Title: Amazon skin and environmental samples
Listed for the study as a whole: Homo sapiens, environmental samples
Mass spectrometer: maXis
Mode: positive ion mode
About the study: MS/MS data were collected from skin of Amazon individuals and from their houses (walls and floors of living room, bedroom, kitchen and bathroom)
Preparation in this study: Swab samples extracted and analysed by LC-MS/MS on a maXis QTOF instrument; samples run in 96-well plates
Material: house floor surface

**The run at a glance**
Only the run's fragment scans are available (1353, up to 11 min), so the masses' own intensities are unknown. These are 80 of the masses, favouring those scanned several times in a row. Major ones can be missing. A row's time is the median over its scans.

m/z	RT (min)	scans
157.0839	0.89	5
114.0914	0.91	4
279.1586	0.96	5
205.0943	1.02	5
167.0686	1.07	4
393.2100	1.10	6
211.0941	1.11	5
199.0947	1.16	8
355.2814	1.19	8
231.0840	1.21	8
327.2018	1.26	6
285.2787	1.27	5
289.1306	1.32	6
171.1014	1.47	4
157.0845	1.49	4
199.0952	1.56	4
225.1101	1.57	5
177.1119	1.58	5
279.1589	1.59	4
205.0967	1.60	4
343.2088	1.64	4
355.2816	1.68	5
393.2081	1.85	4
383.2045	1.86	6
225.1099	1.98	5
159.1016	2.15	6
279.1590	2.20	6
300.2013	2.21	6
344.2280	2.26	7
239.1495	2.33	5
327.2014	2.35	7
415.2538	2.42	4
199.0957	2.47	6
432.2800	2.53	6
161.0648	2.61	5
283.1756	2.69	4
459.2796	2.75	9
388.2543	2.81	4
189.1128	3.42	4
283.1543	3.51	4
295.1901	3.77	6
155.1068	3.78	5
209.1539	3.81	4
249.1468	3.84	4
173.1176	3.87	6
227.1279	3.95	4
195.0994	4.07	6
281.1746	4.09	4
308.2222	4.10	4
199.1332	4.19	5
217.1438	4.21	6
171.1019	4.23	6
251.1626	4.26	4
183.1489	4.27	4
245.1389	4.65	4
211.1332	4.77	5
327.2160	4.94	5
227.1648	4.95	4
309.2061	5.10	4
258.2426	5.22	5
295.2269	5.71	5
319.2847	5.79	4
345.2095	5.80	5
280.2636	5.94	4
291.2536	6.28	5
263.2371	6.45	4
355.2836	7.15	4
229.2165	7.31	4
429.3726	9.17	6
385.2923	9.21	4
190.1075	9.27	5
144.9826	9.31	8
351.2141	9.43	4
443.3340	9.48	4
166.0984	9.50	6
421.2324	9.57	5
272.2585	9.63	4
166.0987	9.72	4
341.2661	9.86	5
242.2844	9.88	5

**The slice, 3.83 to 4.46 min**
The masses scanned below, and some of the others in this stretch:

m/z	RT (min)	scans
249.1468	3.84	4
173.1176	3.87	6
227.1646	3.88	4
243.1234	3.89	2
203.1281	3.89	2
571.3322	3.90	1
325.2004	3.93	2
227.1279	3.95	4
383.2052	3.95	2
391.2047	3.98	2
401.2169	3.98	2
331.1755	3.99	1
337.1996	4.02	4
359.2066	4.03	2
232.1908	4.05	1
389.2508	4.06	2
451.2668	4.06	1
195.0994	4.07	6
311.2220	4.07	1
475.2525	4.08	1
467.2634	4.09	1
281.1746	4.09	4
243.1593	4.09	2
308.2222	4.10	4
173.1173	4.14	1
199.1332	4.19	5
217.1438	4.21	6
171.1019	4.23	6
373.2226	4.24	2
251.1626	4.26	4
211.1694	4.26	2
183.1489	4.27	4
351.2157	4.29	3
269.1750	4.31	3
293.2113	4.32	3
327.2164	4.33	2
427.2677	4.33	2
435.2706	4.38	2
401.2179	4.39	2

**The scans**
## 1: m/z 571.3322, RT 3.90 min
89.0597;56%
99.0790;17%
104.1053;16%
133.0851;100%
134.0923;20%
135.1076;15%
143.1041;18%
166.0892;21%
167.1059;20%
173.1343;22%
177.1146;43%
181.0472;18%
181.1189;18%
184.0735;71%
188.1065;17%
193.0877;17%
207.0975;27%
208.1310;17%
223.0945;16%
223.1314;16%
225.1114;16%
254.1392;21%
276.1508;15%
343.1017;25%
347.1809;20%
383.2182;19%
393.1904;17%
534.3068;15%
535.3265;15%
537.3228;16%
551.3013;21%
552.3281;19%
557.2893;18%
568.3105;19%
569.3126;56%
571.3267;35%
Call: By mass alone: 89.0597 C4H9O2+. Commonly read as 89.0597 (polyethylene glycol unit), though other structures fit. Formula: undetermined. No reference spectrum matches.

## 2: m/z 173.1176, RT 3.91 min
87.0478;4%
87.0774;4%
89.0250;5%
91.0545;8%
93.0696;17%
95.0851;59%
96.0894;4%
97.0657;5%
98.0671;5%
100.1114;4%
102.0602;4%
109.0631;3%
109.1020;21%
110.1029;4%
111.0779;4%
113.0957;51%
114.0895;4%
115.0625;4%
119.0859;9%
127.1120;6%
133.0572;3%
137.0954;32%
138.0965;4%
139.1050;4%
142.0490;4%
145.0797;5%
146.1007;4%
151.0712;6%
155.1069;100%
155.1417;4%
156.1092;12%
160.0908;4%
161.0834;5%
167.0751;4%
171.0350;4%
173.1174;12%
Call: Likely formula C9H16O3 ([M+H]+, ion C9H17O3+). (p = 0.89).
Peak formulas, by exact mass: m/z 173.1174 C9H17O3+ precursor; m/z 155.1069 C9H15O2+ loss of H2O; m/z 137.0954 C9H13O+ loss of 2 H2O; m/z 127.1120 C8H15O+ loss of CH2O2; m/z 119.0859 C9H11+ loss of 3 H2O; m/z 113.0957 C7H13O+ loss of C2H4O2; m/z 109.1020 C8H13+ loss of CH2O2 + H2O; m/z 97.0657 C6H9O+ loss of C3H8O2; m/z 95.0851 C7H11+ loss of C2H6O3; m/z 93.0696 C7H9+; m/z 91.0545 C7H7+

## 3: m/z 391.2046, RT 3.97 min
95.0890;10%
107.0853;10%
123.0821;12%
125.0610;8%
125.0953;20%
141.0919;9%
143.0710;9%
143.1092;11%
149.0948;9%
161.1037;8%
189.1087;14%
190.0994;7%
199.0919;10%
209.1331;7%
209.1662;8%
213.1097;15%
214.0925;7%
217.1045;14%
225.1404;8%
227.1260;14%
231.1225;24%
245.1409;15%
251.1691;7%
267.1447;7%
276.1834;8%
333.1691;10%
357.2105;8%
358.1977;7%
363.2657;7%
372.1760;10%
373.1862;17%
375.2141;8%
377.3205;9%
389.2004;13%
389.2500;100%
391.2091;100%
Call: By mass alone: 143.0710 C7H11O3+, 141.0919 C8H13O2+, 107.0853 C8H11+. Formula: undetermined. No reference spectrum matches.

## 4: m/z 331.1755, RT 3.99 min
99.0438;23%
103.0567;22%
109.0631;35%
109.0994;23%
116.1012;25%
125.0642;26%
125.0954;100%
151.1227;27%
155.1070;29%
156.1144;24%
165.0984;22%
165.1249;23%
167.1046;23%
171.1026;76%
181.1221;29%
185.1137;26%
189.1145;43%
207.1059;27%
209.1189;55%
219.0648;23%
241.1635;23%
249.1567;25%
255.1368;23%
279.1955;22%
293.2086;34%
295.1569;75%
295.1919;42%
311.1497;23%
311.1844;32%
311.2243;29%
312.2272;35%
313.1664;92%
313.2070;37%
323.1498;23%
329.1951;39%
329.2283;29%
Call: Best ion formula, uncertain: C16H27O7+. Much of the strong signal is not assigned to this ion.

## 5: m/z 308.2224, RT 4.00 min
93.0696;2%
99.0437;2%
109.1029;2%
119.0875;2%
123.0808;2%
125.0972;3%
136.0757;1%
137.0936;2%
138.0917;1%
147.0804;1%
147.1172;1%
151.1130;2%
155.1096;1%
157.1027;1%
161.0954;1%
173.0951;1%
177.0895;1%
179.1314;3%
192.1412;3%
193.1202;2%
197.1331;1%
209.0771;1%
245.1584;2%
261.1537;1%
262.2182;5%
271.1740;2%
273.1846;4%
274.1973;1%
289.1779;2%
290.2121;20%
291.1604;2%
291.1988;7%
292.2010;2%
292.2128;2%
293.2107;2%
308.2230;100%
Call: Likely formula C18H29NO3 ([M+H]+, ion C18H30NO3+). (p = 0.91).
Candidates, with the chance of each: O=C(O)CC1(CN2CC3(CCCCC3)CC2=O)CCCCC1 as [M+H]+ (0.38); CC1=CC2=CCC3C(C)(C)C(O)C(O)CC3(C)C2CC1=O as [M+NH4]+ (0.05); not listed (0.57)
Peak formulas, by exact mass: m/z 308.2230 C18H30NO3+ precursor; m/z 290.2121 C18H28NO2+ loss of H2O; m/z 273.1846 C18H25O2+ loss of H2O + NH3; m/z 262.2182 C17H28NO+ loss of CH2O2; m/z 197.1331 C15H17+; m/z 179.1314 C11H17NO+•; m/z 161.0954 C11H13O+; m/z 147.1172 C11H15+; m/z 147.0804 C10H11O+; m/z 138.0917 C8H12NO+; m/z 136.0757 C8H10NO+; m/z 123.0808 C8H11O+; m/z 99.0437 C5H7O2+; m/z 93.0696 C7H9+

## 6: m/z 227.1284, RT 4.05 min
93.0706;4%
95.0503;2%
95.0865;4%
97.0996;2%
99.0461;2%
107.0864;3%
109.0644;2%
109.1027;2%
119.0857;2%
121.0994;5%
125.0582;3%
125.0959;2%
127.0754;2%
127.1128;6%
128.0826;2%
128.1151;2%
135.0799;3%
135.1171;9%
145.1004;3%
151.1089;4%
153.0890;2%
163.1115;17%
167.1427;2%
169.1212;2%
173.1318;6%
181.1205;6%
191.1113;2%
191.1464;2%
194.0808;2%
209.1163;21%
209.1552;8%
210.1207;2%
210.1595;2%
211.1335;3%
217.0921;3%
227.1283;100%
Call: Composition C12H19O4+; not identified further. (p = 0.99).
Peak formulas, by exact mass: m/z 227.1283 C12H19O4+ precursor; m/z 209.1163 C12H17O3+ loss of H2O; m/z 169.1212 C10H17O2+ loss of C2H2O2; m/z 163.1115 C11H15O+ loss of CH2O2 + H2O; m/z 145.1004 C11H13+; m/z 135.1171 C10H15+ loss of C2H4O4; m/z 135.0799 C9H11O+ loss of C3H8O3; m/z 127.1128 C8H15O+; m/z 127.0754 C7H11O2+; m/z 125.0959 C8H13O+; m/z 119.0857 C9H11+; m/z 109.0644 C7H9O+; m/z 107.0864 C8H11+; m/z 95.0865 C7H11+; m/z 93.0706 C7H9+

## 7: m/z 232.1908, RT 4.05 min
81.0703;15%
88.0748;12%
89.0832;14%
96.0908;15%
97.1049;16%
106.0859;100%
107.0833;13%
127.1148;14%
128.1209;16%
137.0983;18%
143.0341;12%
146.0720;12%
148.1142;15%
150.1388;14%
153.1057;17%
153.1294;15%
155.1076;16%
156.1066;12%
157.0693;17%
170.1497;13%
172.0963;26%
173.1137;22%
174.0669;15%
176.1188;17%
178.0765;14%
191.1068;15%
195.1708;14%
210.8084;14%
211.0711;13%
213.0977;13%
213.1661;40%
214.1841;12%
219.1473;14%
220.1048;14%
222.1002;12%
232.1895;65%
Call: Best ion formula, uncertain: C12H26NO3+. Much of the strong signal is not assigned to this ion.

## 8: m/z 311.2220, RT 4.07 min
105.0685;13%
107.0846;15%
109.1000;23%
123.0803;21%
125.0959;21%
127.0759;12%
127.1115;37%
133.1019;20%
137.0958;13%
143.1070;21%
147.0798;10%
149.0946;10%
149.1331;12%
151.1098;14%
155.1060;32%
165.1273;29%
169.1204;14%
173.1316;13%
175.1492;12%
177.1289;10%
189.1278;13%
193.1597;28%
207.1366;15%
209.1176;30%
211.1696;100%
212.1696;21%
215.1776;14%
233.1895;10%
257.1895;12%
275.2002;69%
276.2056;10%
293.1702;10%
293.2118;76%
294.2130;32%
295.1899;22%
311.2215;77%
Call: Composition C18H31O4+; not identified further. (p = 0.99).
Peak formulas, by exact mass: m/z 311.2215 C18H31O4+ precursor; m/z 295.1899 C17H27O4+ loss of CH4; m/z 293.2118 C18H29O3+ loss of H2O; m/z 275.2002 C18H27O2+ loss of 2 H2O; m/z 257.1895 C18H25O+ loss of 3 H2O; m/z 233.1895 C16H25O+ loss of C2H6O3; m/z 211.1696 C13H23O2+; m/z 209.1176 C12H17O3+; m/z 207.1366 C13H19O2+; m/z 193.1597 C13H21O+; m/z 175.1492 C13H19+; m/z 165.1273 C11H17O+; m/z 155.1060 C9H15O2+; m/z 149.1331 C11H17+; m/z 147.0798 C10H11O+; m/z 143.1070 C8H15O2+; m/z 137.0958 C9H13O+; m/z 133.1019 C10H13+; m/z 127.1115 C8H15O+; m/z 127.0759 C7H11O2+; m/z 125.0959 C8H13O+; m/z 123.0803 C8H11O+; m/z 107.0846 C8H11+

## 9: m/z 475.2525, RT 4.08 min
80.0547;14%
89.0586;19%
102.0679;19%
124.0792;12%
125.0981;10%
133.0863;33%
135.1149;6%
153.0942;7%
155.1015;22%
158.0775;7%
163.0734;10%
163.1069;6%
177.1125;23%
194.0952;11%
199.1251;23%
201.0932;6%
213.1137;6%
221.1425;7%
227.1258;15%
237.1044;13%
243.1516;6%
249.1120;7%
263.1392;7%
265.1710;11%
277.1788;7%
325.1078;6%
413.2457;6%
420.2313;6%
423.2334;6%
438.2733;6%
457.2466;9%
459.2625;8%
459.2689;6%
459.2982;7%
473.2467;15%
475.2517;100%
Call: By mass alone: 163.1069 C6H15N2O3+, 133.0863 C6H13O3+. Commonly read as 133.0863 (polyethylene glycol unit), though other structures fit. Formula: undetermined. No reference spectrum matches.

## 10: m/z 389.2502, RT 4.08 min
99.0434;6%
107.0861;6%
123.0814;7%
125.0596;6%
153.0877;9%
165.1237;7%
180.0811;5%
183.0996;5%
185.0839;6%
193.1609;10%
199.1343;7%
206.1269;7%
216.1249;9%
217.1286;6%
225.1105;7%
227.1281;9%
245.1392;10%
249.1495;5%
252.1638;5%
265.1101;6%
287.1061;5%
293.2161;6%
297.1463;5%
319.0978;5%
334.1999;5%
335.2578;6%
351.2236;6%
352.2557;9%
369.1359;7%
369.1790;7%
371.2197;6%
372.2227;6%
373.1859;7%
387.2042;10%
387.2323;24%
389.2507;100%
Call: Mass differences fit NH3 to 372.2227. By mass alone: 123.0814 C8H11O+, 107.0861 C8H11+. Formula: undetermined. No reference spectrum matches.

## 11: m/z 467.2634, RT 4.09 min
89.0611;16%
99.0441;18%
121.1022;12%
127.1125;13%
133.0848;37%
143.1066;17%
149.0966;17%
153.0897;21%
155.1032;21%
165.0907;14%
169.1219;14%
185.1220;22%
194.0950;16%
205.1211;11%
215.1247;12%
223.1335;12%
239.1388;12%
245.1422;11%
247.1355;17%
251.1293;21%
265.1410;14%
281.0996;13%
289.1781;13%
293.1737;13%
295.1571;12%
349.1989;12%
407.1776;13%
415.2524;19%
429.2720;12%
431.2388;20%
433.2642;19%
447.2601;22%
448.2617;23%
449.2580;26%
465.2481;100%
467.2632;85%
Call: By mass alone: 149.0966 C10H13O+, 127.1125 C8H15O+, 121.1022 C9H13+. Formula: undetermined. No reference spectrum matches.

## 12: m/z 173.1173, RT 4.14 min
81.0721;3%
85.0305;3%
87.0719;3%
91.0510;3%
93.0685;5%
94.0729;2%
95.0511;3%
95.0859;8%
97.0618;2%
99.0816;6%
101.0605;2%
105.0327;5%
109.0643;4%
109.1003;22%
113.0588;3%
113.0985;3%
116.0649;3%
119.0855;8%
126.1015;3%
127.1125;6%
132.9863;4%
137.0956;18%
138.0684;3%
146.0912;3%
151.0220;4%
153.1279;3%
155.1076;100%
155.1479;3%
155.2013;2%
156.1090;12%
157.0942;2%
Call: Likely formula C9H16O3 ([M+H]+, ion C9H17O3+). (p = 0.94).
Candidates for C9H16O3 [M+H]+, with the chance of each: 4-oxononanoic acid, CCCCCC(=O)CCC(=O)O (0.20); 6-(2-hydroxybutyl)oxan-2-one, CCC(O)CC1CCCC(=O)O1 (0.06); not listed (0.74)
Peak formulas, by exact mass: m/z 155.1076 C9H15O2+ loss of H2O; m/z 137.0956 C9H13O+ loss of 2 H2O; m/z 127.1125 C8H15O+ loss of CH2O2; m/z 119.0855 C9H11+ loss of 3 H2O; m/z 109.1003 C8H13+ loss of CH2O2 + H2O; m/z 95.0859 C7H11+ loss of C2H6O3

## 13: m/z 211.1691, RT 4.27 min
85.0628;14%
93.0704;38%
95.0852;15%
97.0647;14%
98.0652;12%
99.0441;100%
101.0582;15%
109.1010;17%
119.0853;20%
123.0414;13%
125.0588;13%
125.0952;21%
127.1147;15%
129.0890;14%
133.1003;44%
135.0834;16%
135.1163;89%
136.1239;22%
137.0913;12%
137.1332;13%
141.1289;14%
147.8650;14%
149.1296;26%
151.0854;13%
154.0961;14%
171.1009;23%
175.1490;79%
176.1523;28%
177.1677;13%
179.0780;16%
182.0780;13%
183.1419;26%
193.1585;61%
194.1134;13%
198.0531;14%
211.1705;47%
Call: Composition C13H23O2+; not identified further. (p = 0.99).
Peak formulas, by exact mass: m/z 211.1705 C13H23O2+ precursor; m/z 193.1585 C13H21O+ loss of H2O; m/z 175.1490 C13H19+ loss of 2 H2O; m/z 137.1332 C10H17+ loss of C3H6O2; m/z 135.1163 C10H15+ loss of C3H8O2; m/z 133.1003 C10H13+; m/z 125.0952 C8H13O+ loss of C5H10O; m/z 125.0588 C7H9O2+ loss of C6H14; m/z 109.1010 C8H13+; m/z 99.0441 C5H7O2+; m/z 97.0647 C6H9O+; m/z 95.0852 C7H11+; m/z 93.0704 C7H9+

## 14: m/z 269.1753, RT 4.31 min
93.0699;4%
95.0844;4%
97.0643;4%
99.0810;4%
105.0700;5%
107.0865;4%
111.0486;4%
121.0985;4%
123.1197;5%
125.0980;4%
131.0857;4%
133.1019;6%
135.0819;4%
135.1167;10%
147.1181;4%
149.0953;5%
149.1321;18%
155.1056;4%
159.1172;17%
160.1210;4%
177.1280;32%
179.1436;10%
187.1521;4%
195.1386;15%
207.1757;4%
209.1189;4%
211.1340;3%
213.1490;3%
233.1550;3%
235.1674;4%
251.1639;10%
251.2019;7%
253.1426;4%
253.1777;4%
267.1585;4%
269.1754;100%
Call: Composition C15H25O4+; not identified further. (p = 0.98).
Peak formulas, by exact mass: m/z 269.1754 C15H25O4+ precursor; m/z 253.1426 C14H21O4+ loss of CH4; m/z 251.1639 C15H23O3+ loss of H2O; m/z 233.1550 C15H21O2+ loss of 2 H2O; m/z 213.1490 C12H21O3+ loss of C3H4O; m/z 211.1340 C12H19O3+ loss of C3H6O; m/z 207.1757 C14H23O+ loss of CH2O3; m/z 195.1386 C12H19O2+ loss of C3H6O2; m/z 179.1436 C12H19O+ loss of C3H6O3; m/z 177.1280 C12H17O+ loss of C3H8O3; m/z 159.1172 C12H15+; m/z 149.1321 C11H17+; m/z 149.0953 C10H13O+; m/z 135.1167 C10H15+; m/z 133.1019 C10H13+; m/z 131.0857 C10H11+; m/z 107.0865 C8H11+; m/z 105.0700 C8H9+; m/z 99.0810 C6H11O+; m/z 97.0643 C6H9O+; m/z 93.0699 C7H9+

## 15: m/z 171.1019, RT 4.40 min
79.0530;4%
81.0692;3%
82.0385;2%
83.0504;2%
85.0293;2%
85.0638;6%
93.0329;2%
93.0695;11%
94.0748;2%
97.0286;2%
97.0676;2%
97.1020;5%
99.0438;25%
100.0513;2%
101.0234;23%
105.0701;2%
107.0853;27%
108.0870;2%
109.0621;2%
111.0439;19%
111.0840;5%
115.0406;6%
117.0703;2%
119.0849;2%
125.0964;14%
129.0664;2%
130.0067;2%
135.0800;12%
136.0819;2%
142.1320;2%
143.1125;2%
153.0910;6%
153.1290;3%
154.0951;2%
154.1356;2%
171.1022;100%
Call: Composition C9H15O3+; not identified further. (p = 1.00).
Peak formulas, by exact mass: m/z 171.1022 C9H15O3+ precursor; m/z 153.0910 C9H13O2+ loss of H2O; m/z 135.0800 C9H11O+ loss of 2 H2O; m/z 125.0964 C8H13O+ loss of CH2O2; m/z 117.0703 C9H9+ loss of 3 H2O; m/z 111.0439 C6H7O2+ loss of C3H8O; m/z 107.0853 C8H11+ loss of CH2O2 + H2O; m/z 105.0701 C8H9+; m/z 101.0234 C4H5O3+ loss of C5H10; m/z 99.0438 C5H7O2+ loss of C4H8O; m/z 97.1020 C7H13+ loss of C2H2O3; m/z 97.0286 C5H5O2+ loss of C4H10O; m/z 93.0695 C7H9+ loss of C2H6O3; m/z 93.0329 C6H5O+; m/z 85.0638 C5H9O+ loss of C4H6O2; m/z 85.0293 C4H5O2+ loss of C5H10O; m/z 81.0692 C6H9+ loss of C3H6O3

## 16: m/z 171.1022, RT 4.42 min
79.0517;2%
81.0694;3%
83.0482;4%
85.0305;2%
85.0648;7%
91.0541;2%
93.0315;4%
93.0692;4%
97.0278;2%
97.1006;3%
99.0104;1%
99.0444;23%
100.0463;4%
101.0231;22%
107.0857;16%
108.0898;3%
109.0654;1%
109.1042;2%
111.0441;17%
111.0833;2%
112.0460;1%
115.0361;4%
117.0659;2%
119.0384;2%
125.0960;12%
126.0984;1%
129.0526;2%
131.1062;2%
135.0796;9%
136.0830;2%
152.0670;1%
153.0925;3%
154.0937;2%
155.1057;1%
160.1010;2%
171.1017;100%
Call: Composition C9H15O3+; not identified further. (p = 1.00).
Peak formulas, by exact mass: m/z 171.1017 C9H15O3+ precursor; m/z 135.0796 C9H11O+ loss of 2 H2O; m/z 125.0960 C8H13O+ loss of CH2O2; m/z 111.0441 C6H7O2+ loss of C3H8O; m/z 109.0654 C7H9O+ loss of C2H6O2; m/z 107.0857 C8H11+ loss of CH2O2 + H2O; m/z 101.0231 C4H5O3+ loss of C5H10; m/z 99.0444 C5H7O2+ loss of C4H8O; m/z 97.1006 C7H13+ loss of C2H2O3; m/z 97.0278 C5H5O2+ loss of C4H10O; m/z 93.0692 C7H9+ loss of C2H6O3; m/z 91.0541 C7H7+; m/z 85.0648 C5H9O+ loss of C4H6O2; m/z 83.0482 C5H7O+ loss of C4H8O2; m/z 81.0694 C6H9+ loss of C3H6O3

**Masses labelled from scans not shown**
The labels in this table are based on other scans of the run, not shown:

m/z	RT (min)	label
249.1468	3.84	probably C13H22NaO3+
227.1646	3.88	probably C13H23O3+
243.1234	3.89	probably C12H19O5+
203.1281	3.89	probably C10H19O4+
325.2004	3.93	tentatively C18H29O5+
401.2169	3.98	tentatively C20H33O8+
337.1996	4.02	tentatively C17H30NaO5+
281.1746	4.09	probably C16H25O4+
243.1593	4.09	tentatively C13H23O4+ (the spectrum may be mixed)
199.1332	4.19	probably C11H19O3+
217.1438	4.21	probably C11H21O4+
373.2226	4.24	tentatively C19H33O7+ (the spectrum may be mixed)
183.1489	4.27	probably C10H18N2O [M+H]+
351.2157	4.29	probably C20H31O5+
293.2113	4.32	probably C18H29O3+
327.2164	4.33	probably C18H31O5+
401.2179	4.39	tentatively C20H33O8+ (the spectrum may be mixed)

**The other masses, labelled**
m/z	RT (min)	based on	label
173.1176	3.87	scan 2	probably C9H16O3 [M+H]+
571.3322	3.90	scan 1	not assigned
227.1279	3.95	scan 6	C12H19O4+
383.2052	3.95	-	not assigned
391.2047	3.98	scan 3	not assigned
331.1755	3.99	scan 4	tentatively C16H27O7+ (the spectrum may be mixed)
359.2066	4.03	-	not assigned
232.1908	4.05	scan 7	tentatively C12H26NO3+ (the spectrum may be mixed)
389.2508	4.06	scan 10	not assigned
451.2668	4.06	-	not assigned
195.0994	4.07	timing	probably [M+Na]+ of the molecule that gives 173.1173 (C9H16O3)
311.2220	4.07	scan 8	C18H31O4+
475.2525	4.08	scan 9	not assigned
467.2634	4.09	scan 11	not assigned
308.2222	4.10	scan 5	probably C18H29NO3 [M+H]+
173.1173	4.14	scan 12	probably C9H16O3 [M+H]+
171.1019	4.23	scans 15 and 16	C9H15O3+
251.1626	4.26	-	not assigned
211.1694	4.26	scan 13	C13H23O2+
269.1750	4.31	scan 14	C15H25O4+
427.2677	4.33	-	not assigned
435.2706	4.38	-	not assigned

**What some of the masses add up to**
- At 4.14 min, 2 masses probably come from one molecule, C9H16O3: 173.1173 [M+H]+ and 195.0994 [M+Na]+.